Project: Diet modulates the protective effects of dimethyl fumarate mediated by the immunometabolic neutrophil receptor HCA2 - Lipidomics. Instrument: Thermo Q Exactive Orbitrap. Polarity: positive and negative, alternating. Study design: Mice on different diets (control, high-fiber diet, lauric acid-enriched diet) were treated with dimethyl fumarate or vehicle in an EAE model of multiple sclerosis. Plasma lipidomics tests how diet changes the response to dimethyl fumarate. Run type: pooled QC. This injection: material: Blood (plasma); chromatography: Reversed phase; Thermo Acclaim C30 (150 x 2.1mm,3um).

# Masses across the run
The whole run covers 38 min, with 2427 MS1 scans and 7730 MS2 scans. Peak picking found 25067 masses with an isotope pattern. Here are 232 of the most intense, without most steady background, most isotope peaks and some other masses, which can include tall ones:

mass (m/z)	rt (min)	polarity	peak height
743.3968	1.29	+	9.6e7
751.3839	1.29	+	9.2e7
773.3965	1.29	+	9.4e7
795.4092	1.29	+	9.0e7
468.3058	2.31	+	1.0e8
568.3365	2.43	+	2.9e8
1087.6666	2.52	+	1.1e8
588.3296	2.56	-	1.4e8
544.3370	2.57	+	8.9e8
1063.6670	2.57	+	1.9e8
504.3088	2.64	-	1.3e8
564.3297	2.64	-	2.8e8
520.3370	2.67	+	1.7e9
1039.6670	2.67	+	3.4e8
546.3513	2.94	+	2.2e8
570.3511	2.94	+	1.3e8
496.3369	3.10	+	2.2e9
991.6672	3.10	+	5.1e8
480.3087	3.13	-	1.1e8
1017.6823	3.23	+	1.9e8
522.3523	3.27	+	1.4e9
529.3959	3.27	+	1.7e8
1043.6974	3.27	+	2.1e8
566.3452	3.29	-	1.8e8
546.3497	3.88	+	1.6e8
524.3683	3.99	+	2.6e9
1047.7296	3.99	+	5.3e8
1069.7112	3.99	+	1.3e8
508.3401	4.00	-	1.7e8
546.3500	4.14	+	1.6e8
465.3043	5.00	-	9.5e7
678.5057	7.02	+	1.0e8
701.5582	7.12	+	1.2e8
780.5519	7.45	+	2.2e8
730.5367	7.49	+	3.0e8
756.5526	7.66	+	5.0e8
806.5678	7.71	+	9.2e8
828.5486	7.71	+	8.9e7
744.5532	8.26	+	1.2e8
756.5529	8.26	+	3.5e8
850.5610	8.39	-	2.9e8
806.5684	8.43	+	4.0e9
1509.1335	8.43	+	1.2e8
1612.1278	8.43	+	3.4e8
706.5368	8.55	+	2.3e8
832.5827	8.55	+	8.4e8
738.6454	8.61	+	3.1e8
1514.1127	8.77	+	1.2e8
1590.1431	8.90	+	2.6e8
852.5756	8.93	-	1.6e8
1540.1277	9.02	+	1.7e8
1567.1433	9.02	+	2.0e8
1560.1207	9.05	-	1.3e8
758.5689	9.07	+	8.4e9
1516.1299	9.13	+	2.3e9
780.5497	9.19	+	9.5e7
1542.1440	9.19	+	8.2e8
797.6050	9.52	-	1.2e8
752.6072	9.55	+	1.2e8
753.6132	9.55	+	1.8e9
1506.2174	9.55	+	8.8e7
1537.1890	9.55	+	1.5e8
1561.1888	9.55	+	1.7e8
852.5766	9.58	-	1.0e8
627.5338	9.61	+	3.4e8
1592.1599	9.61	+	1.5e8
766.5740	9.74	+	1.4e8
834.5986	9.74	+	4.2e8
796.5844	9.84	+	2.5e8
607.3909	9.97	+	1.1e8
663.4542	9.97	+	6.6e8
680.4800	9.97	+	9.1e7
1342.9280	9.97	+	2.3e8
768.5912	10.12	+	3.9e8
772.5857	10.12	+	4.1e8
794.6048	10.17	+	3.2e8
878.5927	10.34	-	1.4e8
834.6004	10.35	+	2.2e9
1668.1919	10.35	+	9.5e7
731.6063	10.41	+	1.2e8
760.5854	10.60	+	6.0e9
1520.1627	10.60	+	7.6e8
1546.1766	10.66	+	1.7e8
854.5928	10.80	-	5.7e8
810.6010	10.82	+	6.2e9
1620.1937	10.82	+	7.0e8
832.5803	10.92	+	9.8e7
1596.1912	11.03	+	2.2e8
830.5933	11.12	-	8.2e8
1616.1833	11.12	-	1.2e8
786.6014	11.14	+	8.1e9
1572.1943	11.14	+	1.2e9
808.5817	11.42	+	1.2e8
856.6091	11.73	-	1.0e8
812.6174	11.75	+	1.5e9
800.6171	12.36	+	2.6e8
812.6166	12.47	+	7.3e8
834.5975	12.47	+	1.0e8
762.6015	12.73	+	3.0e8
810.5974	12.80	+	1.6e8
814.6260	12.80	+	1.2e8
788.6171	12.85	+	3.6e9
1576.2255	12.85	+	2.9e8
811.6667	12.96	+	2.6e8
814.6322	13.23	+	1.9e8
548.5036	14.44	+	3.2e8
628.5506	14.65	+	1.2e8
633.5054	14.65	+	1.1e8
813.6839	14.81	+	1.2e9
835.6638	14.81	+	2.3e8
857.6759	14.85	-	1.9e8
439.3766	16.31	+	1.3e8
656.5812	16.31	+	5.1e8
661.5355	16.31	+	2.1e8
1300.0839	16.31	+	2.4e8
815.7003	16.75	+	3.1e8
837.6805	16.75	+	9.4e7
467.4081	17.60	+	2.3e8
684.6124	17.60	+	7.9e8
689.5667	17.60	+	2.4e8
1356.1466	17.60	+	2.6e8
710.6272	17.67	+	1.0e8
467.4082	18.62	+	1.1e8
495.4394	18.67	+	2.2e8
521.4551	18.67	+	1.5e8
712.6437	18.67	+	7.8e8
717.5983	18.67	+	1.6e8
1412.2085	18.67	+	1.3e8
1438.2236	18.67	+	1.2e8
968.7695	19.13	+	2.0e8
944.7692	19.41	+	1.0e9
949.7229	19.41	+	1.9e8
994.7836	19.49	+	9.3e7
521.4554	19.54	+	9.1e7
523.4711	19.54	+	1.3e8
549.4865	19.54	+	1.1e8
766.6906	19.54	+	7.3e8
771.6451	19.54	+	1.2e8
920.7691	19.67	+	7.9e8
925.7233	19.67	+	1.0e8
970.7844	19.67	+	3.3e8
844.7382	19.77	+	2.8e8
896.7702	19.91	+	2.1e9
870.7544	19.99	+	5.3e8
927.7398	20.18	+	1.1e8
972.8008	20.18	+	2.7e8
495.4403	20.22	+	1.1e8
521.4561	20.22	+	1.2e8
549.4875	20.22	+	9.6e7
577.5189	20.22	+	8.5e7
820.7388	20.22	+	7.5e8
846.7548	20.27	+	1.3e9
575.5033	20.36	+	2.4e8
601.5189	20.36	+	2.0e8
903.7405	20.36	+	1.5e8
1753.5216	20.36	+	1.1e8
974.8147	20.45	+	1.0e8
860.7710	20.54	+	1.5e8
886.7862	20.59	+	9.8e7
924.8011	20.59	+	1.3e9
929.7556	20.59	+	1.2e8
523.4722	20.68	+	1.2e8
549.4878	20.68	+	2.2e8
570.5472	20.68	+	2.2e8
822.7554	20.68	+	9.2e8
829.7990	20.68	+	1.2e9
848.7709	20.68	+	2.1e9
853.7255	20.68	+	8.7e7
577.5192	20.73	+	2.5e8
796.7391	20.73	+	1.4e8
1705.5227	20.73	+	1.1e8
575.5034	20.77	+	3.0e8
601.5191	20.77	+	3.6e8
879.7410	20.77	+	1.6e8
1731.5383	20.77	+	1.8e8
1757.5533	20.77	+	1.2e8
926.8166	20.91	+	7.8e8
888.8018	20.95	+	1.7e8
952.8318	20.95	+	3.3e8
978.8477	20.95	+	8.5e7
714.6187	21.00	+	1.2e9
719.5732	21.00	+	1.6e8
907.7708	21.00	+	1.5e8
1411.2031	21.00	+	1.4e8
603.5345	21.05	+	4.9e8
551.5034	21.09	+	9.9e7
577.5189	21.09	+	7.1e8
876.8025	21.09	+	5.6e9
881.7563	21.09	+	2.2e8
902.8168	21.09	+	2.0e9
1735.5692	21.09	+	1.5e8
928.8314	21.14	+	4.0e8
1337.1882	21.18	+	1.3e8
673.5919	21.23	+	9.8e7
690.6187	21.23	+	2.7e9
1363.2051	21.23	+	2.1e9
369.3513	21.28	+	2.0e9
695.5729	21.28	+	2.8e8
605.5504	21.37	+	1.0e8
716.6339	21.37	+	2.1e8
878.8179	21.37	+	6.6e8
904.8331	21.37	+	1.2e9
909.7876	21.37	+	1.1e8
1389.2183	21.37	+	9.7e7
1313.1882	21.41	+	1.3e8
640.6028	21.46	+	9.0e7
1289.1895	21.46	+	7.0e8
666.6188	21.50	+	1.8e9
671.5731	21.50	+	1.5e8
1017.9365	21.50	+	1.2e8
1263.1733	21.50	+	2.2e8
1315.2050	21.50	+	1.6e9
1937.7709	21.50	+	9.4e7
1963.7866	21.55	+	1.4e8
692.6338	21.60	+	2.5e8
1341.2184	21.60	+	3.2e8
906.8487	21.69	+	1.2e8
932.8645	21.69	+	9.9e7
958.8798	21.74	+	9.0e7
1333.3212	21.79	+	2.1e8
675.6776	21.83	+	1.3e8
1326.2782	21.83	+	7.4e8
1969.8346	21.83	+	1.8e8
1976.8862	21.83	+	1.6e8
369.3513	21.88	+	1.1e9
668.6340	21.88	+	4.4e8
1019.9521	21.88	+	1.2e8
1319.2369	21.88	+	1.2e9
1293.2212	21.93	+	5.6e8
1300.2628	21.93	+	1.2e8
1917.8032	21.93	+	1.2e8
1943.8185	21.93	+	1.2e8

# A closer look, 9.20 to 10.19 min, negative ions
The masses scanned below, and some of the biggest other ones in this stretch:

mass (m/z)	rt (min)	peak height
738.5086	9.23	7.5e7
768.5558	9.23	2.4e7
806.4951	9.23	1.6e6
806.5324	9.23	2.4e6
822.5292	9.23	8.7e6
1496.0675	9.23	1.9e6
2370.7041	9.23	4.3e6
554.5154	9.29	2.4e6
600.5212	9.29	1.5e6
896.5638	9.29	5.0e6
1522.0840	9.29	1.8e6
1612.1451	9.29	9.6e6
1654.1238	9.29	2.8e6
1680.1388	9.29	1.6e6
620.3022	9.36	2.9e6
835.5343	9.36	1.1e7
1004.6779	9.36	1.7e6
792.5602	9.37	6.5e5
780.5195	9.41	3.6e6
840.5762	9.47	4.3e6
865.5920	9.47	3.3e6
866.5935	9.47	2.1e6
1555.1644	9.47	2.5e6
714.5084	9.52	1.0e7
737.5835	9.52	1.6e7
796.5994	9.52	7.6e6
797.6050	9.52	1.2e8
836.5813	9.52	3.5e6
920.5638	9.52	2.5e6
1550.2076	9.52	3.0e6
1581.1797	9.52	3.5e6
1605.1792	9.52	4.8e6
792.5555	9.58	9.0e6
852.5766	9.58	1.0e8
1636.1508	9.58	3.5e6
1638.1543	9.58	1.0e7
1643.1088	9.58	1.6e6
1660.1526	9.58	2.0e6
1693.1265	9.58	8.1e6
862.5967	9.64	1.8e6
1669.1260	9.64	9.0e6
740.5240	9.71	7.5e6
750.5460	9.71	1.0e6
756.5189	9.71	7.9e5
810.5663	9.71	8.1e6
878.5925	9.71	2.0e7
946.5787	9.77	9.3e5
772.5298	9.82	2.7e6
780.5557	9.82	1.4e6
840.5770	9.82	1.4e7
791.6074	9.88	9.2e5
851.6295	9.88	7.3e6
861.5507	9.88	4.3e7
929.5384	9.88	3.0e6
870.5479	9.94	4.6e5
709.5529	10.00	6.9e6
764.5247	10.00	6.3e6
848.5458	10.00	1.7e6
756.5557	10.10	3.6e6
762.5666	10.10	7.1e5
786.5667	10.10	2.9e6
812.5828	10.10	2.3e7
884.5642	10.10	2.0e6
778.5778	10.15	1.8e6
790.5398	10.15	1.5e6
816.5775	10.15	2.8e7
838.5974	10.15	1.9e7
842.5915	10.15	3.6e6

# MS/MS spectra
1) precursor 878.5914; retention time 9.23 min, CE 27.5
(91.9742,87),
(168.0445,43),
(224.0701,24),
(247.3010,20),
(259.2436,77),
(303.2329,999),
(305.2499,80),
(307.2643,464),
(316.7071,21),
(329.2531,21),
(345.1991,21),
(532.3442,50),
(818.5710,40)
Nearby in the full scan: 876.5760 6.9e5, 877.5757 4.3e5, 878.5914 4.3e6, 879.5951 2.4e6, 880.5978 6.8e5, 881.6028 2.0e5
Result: [M+HCOO]- of PC 20:2_20:4, C48H84NO8P (rule-based lipid annotation).
Peak formulas, by exact mass: 168.0445 C4H11NO4P-; 259.2436 C19H31-; 303.2329 C20H31O2-; 305.2499 C20H33O2-; 307.2643 C20H35O2-; 532.3442 C27H51NO7P-

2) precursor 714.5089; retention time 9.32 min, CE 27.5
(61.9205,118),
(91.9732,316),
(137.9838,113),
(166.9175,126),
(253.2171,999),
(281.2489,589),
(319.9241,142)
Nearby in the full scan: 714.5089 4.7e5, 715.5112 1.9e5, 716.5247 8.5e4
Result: Probably PE 34:2, C39H74NO8P, as [M-H]-.
Peak formulas, by exact mass: 253.2171 C16H29O2-; 281.2489 C18H33O2-

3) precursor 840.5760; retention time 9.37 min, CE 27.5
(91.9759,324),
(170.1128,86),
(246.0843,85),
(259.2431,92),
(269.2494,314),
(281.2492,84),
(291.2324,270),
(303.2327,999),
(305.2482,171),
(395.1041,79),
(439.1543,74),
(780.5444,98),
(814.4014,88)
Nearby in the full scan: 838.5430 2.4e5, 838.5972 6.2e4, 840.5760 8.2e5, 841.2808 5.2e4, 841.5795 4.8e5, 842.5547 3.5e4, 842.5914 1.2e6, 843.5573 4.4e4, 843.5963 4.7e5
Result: Likely formula C45H82NO8P ([M+HCOO]-, ion C46H83NO10P-). Likely class: Glycerophospholipids.
Peak formulas, by exact mass: 259.2431 C19H31-; 269.2494 C17H33O2-; 281.2492 C18H33O2-; 291.2324 C19H31O2-; 303.2327 C20H31O2-; 305.2482 C20H33O2-; 395.1041 C22H20O5P-

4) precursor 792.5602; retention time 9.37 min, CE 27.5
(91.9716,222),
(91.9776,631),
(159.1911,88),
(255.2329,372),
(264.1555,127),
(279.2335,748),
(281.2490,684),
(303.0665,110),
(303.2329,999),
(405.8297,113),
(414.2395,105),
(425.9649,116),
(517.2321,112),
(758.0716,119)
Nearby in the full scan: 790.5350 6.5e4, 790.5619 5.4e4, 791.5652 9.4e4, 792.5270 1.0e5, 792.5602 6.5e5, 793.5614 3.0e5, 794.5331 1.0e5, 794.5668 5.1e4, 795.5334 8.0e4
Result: [M-H]- of C45H80NO8P; a weak lead is PE-NMe2(20:4(8Z,11Z,14Z,17Z)/18:1(11Z)), CCC=CCC=CCC=CCC=CCCCCCCC(=O)OCC(COP(=O)(O)OCCN(C)C)OC(=O)CCCCCCCCCC=CCCCCCC or something close to it. Likely class: Glycerophospholipids.
Chance of each structure for C45H80NO8P [M-H]-: PE-NMe2(20:4(8Z,11Z,14Z,17Z)/18:1(11Z)), CCC=CCC=CCC=CCC=CCCCCCCC(=O)OCC(COP(=O)(O)OCCN(C)C)OC(=O)CCCCCCCCCC=CCCCCCC (0.10); PE-NMe2(18:1(11Z)/20:4(8Z,11Z,14Z,17Z)), CCC=CCC=CCC=CCC=CCCCCCCC(=O)OC(COC(=O)CCCCCCCCCC=CCCCCCC)COP(=O)(O)OCCN(C)C (0.08); something else (0.82)
Peak formulas, by exact mass: 255.2329 C16H31O2-; 279.2335 C18H31O2-; 281.2490 C18H33O2-; 303.2329 C20H31O2-

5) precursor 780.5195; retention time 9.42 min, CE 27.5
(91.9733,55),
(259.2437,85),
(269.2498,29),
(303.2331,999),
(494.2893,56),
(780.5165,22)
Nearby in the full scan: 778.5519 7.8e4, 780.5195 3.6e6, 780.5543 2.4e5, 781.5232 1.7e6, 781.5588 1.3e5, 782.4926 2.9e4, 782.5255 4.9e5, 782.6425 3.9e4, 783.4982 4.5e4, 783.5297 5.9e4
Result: Ion formula probably C43H75NO9P-.
Chance of each structure for C43H76NO9P [M-H]-: CCCCCC=CCC=CCC=CCC=CCCCC(=O)OC(COC(C)=O)COP(=O)(O)OCCNC(=O)CCCCCCCCCCCCCCC (0.21); CCCCCC=CCC=CCC=CCC=CCCCC(=O)OCC(COP(=O)(O)OCCNC(=O)CCCCCCCCCCCCCCC)OC(C)=O (0.08); something else (0.71)
Peak formulas, by exact mass: 259.2437 C19H31-; 303.2331 C20H31O2-; 494.2893 C23H45NO8P-; 780.5165 C43H75NO9P- precursor

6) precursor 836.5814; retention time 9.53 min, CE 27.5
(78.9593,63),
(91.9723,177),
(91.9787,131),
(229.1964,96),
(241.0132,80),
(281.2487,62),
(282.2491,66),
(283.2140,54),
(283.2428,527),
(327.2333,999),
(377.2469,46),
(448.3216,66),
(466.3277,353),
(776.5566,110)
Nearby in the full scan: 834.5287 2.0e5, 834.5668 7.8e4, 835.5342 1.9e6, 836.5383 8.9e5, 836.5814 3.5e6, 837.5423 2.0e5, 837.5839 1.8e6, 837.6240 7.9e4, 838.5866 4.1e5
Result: Probably PC O-38:6, C46H82NO7P, as [M+HCOO]-.
Peak formulas, by exact mass: 78.9593 O3P-; 229.1964 C17H25-; 281.2487 C18H33O2-; 283.2428 C21H31-; 776.5566 C45H79NO7P- (loss of C2H4O2)

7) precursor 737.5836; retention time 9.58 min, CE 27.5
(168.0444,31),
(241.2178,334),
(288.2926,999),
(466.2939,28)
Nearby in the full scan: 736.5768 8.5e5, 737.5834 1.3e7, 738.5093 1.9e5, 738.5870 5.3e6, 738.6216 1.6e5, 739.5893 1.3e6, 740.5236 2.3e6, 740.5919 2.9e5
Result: Candidate ion formulas, none certain: C39H82N2O8P-, score 0.30.

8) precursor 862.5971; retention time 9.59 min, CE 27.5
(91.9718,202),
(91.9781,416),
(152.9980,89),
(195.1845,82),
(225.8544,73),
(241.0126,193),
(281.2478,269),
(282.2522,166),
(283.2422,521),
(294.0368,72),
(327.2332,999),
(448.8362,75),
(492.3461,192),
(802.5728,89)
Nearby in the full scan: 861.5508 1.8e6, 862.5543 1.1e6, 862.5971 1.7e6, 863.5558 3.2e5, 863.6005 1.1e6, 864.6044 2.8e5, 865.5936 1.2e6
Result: Probably PC O-40:7, C48H84NO7P, as [M+HCOO]-.
Peak formulas, by exact mass: 241.0126 C6H10O8P-; 281.2478 C18H33O2-; 283.2422 C21H31-; 802.5728 C47H81NO7P- (loss of C2H4O2)

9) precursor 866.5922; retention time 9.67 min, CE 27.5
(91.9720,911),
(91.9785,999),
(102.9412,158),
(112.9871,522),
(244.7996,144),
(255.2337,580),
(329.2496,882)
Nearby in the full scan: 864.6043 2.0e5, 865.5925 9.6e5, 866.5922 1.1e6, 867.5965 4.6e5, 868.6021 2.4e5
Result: Ion formula probably C48H85NO10P-. A better scan would help confirm this. Some main peaks are unassigned, so the spectrum may be mixed.

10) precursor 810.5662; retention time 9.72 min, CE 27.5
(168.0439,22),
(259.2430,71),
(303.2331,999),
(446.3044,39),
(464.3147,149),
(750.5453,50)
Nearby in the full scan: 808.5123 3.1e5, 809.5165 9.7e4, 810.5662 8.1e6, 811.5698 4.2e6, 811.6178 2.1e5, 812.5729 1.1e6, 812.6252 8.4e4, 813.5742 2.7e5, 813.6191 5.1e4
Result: A weak lead: PC O-36:5, C44H80NO7P, [M+HCOO]-.
Peak formulas, by exact mass: 259.2430 C19H31-; 303.2331 C20H31O2-; 464.3147 C23H47NO6P-; 750.5453 C43H77NO7P- (loss of C2H4O2)

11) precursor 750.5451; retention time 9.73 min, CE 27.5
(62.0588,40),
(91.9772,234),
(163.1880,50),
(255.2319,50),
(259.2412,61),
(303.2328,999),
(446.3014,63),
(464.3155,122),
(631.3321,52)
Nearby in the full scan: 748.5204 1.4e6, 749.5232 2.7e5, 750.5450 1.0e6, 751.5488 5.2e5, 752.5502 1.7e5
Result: Likely formula C43H78NO7P ([M-H]-, ion C43H77NO7P-). Likely class: Glycerophospholipids.
Peak formulas, by exact mass: 255.2319 C16H31O2-; 303.2328 C20H31O2-; 464.3155 C23H47NO6P-

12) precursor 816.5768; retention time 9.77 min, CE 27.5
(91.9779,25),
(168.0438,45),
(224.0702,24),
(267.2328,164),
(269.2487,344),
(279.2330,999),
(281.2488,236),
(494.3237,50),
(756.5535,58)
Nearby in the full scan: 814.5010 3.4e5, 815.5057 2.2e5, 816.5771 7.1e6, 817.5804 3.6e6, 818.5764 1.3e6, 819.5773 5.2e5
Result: Fragments are those of a phosphatidylcholine. Mass fits PC 35:2, C43H82NO8P, as [M+HCOO]-. Only the total of carbons and double bonds is known.
Peak formulas, by exact mass: 168.0438 C4H11NO4P-; 267.2328 C17H31O2-; 269.2487 C17H33O2-; 279.2330 C18H31O2-; 281.2488 C18H33O2-; 494.3237 C24H49NO7P-; 756.5535 C42H79NO8P- (loss of C2H4O2)

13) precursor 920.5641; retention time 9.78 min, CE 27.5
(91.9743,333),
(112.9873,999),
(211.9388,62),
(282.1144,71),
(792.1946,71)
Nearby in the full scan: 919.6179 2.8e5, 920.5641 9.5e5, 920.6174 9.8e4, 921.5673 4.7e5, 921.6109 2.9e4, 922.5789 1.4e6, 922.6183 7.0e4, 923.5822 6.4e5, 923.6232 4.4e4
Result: A weak lead: PS 42:7, C48H80NO10P, [M+CH3COO]-.
Peak formulas, by exact mass: 112.9873 C4HO4-

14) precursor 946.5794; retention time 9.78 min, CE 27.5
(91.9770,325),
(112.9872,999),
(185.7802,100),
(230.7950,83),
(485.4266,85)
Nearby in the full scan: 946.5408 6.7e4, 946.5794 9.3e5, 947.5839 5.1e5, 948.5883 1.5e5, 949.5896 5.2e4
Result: This mass peaks at the same time as that of scan 1, and together they fit one molecule, C48H84NO8P, as [M+HCOO]- there and [M+HCOO+HCOONa]- here. From this scan alone: Ion formula probably C52H85NO12P-. A better scan would help confirm this.
Peak formulas, by exact mass: 112.9872 C4HO4-

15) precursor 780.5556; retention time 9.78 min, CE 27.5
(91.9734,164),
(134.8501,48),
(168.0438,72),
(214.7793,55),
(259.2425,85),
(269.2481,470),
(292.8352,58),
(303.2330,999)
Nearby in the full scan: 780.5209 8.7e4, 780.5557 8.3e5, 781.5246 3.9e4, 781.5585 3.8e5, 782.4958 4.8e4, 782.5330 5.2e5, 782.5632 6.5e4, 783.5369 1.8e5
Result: Likely formula C44H80NO8P ([M-H]-, ion C44H79NO8P-). Likely class: Glycerophospholipids.
Chance of each structure for C44H80NO8P [M-H]-: CCCCCC=CCC=CCC=CCC=CCCCC(=O)OC(COC(=O)CCCCCCCCCCCCCCCC)COP(=O)(O)OCCN(C)C (in silico) (0.12); CCCCCC=CCC=CCC=CCC=CCCCC(=O)OCC(COP(=O)(O)OCCN(C)C)OC(=O)CCCCCCCCCCCCCCCC (in silico) (0.04); something else (0.84)
Peak formulas, by exact mass: 168.0438 C4H11NO4P-; 259.2425 C19H31-; 269.2481 C17H33O2-; 303.2330 C20H31O2-

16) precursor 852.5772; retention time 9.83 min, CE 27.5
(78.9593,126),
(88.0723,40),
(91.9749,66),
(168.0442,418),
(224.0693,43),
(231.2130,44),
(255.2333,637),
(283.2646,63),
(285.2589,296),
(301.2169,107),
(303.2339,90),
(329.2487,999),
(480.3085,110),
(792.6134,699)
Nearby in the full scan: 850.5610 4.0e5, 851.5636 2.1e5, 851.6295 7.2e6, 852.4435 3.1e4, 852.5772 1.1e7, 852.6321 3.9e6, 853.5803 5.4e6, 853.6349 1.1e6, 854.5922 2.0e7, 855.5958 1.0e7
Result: Likely formula C46H82NO8P ([M+HCOO]-, ion C47H83NO10P-). Likely class: Glycerophospholipids. A better scan would help confirm this.
Peak formulas, by exact mass: 78.9593 O3P-; 168.0442 C4H11NO4P-; 224.0693 C7H15NO5P-; 231.2130 C17H27-; 255.2333 C16H31O2-; 283.2646 C18H35O2-; 285.2589 C21H33-; 301.2169 C20H29O2-; 303.2339 C20H31O2-; 329.2487 C22H33O2-; 480.3085 C23H47NO7P-

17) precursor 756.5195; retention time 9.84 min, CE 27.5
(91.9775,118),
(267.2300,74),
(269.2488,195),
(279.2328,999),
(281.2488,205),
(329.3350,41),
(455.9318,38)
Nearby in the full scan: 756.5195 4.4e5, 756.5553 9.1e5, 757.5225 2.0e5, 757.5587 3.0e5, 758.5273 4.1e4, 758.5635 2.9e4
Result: Likely formula C41H76NO9P ([M-H]-, ion C41H75NO9P-). Likely class: Glycerophospholipids. The spectrum may be mixed.
Peak formulas, by exact mass: 269.2488 C17H33O2-; 279.2328 C18H31O2-; 281.2488 C18H33O2-

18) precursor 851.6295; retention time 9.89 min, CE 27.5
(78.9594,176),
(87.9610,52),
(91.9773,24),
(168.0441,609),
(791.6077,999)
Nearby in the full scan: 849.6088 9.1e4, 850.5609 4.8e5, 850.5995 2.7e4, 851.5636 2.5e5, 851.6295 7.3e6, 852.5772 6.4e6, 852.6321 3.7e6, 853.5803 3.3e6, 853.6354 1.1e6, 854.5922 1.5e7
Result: A weak lead: SM 42:5;O2, C47H87N2O6P, [M+HCOO]-.
Peak formulas, by exact mass: 78.9594 O3P-; 168.0441 C4H11NO4P-; 791.6077 C46H84N2O6P- (loss of C2H4O2)

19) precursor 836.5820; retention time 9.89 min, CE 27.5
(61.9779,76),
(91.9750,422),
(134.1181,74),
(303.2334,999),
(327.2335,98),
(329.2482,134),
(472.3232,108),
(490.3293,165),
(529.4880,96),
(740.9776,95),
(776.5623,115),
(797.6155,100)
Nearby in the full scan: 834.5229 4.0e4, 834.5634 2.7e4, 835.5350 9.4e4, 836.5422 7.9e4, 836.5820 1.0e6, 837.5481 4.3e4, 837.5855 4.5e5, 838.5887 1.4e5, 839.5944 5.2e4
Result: Likely formula C46H82NO7P ([M+HCOO]-, ion C47H83NO9P-). Likely class: Glycerophospholipids.
Peak formulas, by exact mass: 134.1181 C6H16NO2-; 303.2334 C20H31O2-; 329.2482 C22H33O2-; 472.3232 C25H47NO5P-; 490.3293 C25H49NO6P-; 776.5623 C45H79NO7P- (loss of C2H4O2)

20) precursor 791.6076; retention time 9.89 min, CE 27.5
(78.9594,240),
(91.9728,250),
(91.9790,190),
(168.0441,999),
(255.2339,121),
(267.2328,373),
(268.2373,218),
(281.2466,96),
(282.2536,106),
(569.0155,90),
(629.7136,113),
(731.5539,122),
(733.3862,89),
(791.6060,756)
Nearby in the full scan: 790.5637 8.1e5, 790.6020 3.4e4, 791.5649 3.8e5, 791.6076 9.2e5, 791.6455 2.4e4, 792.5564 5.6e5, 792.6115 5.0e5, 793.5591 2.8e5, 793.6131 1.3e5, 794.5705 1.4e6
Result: Appears at about the same time as scan 18, which has this ion among its fragments, so it may be a piece formed before the scan. From this scan alone: A weak lead: SM 41:5;O2, C46H85N2O6P, [M-H]-. A better scan would help confirm this.
Peak formulas, by exact mass: 78.9594 O3P-; 168.0441 C4H11NO4P-; 255.2339 C16H31O2-; 267.2328 C17H31O2-; 731.5539 C43H76N2O5P- (loss of C3H8O); 791.6060 C46H84N2O6P- precursor

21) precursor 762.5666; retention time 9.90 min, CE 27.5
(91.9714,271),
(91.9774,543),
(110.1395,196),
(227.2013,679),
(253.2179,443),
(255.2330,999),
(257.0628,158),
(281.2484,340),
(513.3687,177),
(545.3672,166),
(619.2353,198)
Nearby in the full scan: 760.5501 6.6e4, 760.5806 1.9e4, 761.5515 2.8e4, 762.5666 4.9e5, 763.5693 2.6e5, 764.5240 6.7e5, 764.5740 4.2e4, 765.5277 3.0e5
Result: Likely formula C40H80NO7P ([M+HCOO]-, ion C41H81NO9P-).
Peak formulas, by exact mass: 227.2013 C14H27O2-; 253.2179 C16H29O2-; 255.2330 C16H31O2-; 281.2484 C18H33O2-

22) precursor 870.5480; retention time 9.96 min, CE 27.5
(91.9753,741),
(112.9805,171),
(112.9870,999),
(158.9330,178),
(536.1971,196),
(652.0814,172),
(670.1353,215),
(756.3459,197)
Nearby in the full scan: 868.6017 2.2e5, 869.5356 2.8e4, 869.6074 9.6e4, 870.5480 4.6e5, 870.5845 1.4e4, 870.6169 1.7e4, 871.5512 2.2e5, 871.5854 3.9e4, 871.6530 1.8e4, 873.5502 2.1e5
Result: Ion formula probably C44H80F3NO10P-. This ion alone may not settle the call.
Peak formulas, by exact mass: 112.9870 C2F3O2-

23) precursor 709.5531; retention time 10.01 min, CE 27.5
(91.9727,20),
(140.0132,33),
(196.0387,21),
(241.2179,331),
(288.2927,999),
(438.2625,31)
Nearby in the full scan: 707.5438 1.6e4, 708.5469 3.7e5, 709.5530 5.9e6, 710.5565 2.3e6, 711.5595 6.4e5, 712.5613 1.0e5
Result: Candidate ion formulas, none certain: C37H78N2O8P-, score 0.20.

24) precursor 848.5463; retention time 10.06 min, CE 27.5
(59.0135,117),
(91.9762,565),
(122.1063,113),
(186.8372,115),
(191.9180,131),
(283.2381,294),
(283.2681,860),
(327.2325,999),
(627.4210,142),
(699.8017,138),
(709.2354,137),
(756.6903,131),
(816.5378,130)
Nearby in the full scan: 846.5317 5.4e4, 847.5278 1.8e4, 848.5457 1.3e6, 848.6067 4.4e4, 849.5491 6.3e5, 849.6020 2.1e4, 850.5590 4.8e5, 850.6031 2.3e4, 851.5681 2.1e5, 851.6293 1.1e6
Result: Ion formula probably C47H79NO10P-. A better scan would help confirm this.

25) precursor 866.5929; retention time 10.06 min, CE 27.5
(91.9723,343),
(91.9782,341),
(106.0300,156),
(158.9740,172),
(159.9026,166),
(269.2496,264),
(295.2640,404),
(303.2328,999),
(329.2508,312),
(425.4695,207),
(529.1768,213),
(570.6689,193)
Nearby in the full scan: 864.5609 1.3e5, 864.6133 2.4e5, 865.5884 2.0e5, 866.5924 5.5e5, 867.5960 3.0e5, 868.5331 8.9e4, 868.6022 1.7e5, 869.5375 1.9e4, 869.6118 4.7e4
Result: Ion formula probably C48H85NO10P-. Likely class: Glycerophospholipids.
Peak formulas, by exact mass: 106.0300 C6H4NO-; 269.2496 C17H33O2-; 295.2640 C19H35O2-; 303.2328 C20H31O2-; 329.2508 C22H33O2-

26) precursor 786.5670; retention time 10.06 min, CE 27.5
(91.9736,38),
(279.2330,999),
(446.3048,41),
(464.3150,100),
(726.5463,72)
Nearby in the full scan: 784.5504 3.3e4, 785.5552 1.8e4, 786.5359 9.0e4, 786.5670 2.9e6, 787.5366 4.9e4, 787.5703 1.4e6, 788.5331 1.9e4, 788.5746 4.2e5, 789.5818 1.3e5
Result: Lipid PC O-34:3 (C42H80NO7P, [M+HCOO]-); chains and positions are not fixed.
Peak formulas, by exact mass: 279.2330 C18H31O2-; 446.3048 C23H45NO5P-; 464.3150 C23H47NO6P-; 726.5463 C41H77NO7P- (loss of C2H4O2)

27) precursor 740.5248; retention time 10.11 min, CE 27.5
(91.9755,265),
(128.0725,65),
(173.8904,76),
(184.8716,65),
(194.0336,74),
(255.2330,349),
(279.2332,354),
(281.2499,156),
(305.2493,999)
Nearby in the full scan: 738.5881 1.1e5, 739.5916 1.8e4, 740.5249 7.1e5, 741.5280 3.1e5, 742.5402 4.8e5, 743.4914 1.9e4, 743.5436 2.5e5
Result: Likely formula C41H76NO8P ([M-H]-, ion C41H75NO8P-). Likely class: Glycerophospholipids.
Peak formulas, by exact mass: 128.0725 C6H10NO2-; 255.2330 C16H31O2-; 279.2332 C18H31O2-; 281.2499 C18H33O2-; 305.2493 C20H33O2-

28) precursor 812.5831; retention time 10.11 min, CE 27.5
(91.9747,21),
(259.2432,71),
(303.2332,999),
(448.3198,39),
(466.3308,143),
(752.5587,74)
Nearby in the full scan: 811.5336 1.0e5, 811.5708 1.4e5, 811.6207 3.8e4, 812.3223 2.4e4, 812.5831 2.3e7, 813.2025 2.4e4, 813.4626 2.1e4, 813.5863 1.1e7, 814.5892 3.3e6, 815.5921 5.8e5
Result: A weak lead: PC O-36:4, C44H82NO7P, [M+HCOO]-.
Peak formulas, by exact mass: 259.2432 C19H31-; 303.2332 C20H31O2-; 466.3308 C23H49NO6P-; 752.5587 C43H79NO7P- (loss of C2H4O2)

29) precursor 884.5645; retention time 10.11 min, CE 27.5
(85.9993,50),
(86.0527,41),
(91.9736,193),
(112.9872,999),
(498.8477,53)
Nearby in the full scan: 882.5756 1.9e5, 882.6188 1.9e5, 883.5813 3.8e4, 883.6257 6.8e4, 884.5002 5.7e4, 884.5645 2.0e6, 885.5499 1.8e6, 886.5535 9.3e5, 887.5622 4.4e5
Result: This mass peaks at the same time as that of scan 12, and the two masses fit one molecule, C43H82NO8P, as [M+HCOO]- there and [M+HCOO+HCOONa]- here. The ion is then C45H84NNaO12P-.

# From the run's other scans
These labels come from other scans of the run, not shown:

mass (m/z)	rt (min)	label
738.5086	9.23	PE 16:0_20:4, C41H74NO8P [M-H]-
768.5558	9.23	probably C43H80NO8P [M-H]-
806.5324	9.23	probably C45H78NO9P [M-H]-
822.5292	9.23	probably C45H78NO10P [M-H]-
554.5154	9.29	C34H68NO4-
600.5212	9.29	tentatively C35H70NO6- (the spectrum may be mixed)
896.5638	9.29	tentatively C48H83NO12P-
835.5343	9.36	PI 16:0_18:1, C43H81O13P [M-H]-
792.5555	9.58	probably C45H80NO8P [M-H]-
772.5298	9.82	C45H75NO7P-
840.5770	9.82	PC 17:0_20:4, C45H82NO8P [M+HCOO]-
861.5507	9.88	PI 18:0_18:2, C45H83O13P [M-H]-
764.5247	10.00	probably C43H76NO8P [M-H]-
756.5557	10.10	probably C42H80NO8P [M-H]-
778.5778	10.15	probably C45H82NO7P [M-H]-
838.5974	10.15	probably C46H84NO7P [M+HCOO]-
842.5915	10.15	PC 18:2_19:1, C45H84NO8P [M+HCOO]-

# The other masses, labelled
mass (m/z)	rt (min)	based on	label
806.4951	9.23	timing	probably [M-H+HCOONa]- of the molecule that gives 738.5086 (PE 16:0_20:4)
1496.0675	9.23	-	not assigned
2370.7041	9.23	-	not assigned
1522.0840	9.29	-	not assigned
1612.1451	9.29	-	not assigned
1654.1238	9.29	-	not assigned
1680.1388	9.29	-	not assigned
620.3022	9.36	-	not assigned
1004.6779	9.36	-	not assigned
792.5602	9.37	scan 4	tentatively PE-NMe2(20:4(8Z,11Z,14Z,17Z)/18:1(11Z)) or an isomer, C45H80NO8P [M-H]-
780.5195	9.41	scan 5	tentatively C43H75NO9P-
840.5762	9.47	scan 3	probably C45H82NO8P [M+HCOO]-
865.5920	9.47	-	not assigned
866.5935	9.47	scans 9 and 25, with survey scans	probably an isotope peak of 865.5920, and not the ion that its scan alone suggests
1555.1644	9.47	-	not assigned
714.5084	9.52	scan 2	likely PE 34:2, C39H74NO8P [M-H]-
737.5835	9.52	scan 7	not assigned
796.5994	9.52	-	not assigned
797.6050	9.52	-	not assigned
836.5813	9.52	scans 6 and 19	likely PC O-38:6, C46H82NO7P [M+HCOO]-
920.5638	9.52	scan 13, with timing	tentatively PS 42:7, C48H80NO10P [M+CH3COO]-, though it may just be [M+HCOO+HCOONa]- of the molecule that gives 852.5766 (C46H82NO8P)
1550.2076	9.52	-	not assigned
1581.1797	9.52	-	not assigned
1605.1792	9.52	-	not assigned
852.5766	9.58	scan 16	probably C46H82NO8P [M+HCOO]-
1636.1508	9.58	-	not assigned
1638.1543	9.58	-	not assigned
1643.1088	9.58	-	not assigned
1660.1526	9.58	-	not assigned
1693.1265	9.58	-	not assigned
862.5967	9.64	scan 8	likely PC O-40:7, C48H84NO7P [M+HCOO]-
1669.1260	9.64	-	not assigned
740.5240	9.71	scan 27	probably C41H76NO8P [M-H]-
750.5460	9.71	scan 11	probably C43H78NO7P [M-H]-
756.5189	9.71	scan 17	probably C41H76NO9P [M-H]- (the spectrum may be mixed)
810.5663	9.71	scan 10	tentatively PC O-36:5, C44H80NO7P [M+HCOO]-
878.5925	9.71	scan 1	PC 20:2_20:4, C48H84NO8P [M+HCOO]-
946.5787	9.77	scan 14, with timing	tentatively C52H85NO12P-, though it may just be [M+HCOO+HCOONa]- of the molecule that gives 878.5925 (PC 20:2_20:4)
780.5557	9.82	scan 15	probably C44H80NO8P [M-H]-
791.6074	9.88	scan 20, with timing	tentatively SM 41:5;O2, C46H85N2O6P [M-H]-, though it may just be an in-source fragment of the molecule that gives 851.6295 (tentatively SM 42:5;O2)
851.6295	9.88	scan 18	tentatively SM 42:5;O2, C47H87N2O6P [M+HCOO]-
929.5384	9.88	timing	probably [M-H+HCOONa]- of the molecule that gives 861.5507 (PI 18:0_18:2)
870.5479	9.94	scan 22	tentatively C44H80F3NO10P-
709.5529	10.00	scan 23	not assigned
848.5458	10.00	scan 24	tentatively C47H79NO10P-
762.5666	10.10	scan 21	probably C40H80NO7P [M+HCOO]-
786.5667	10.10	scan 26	PC O-34:3, C42H80NO7P [M+HCOO]-
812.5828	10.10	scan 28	tentatively PC O-36:4, C44H82NO7P [M+HCOO]-
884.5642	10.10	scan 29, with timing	probably [M+HCOO+HCOONa]- of the molecule that gives 816.5775 (PC 35:2)
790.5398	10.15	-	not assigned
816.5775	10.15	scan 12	PC 35:2, C43H82NO8P [M+HCOO]-

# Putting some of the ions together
- At 9.23 min, 2 masses probably come from one molecule, PE 16:0_20:4 (C41H74NO8P): 738.5086 [M-H]- and 806.4951 [M-H+HCOONa]-.
- At 9.88 min, 2 masses probably come from one molecule, PI 18:0_18:2 (C45H83O13P): 861.5507 [M-H]- and 929.5384 [M-H+HCOONa]-.
- At 10.15 min, 2 masses probably come from one molecule, PC 35:2 (C43H82NO8P): 816.5775 [M+HCOO]- and 884.5642 [M+HCOO+HCOONa]-.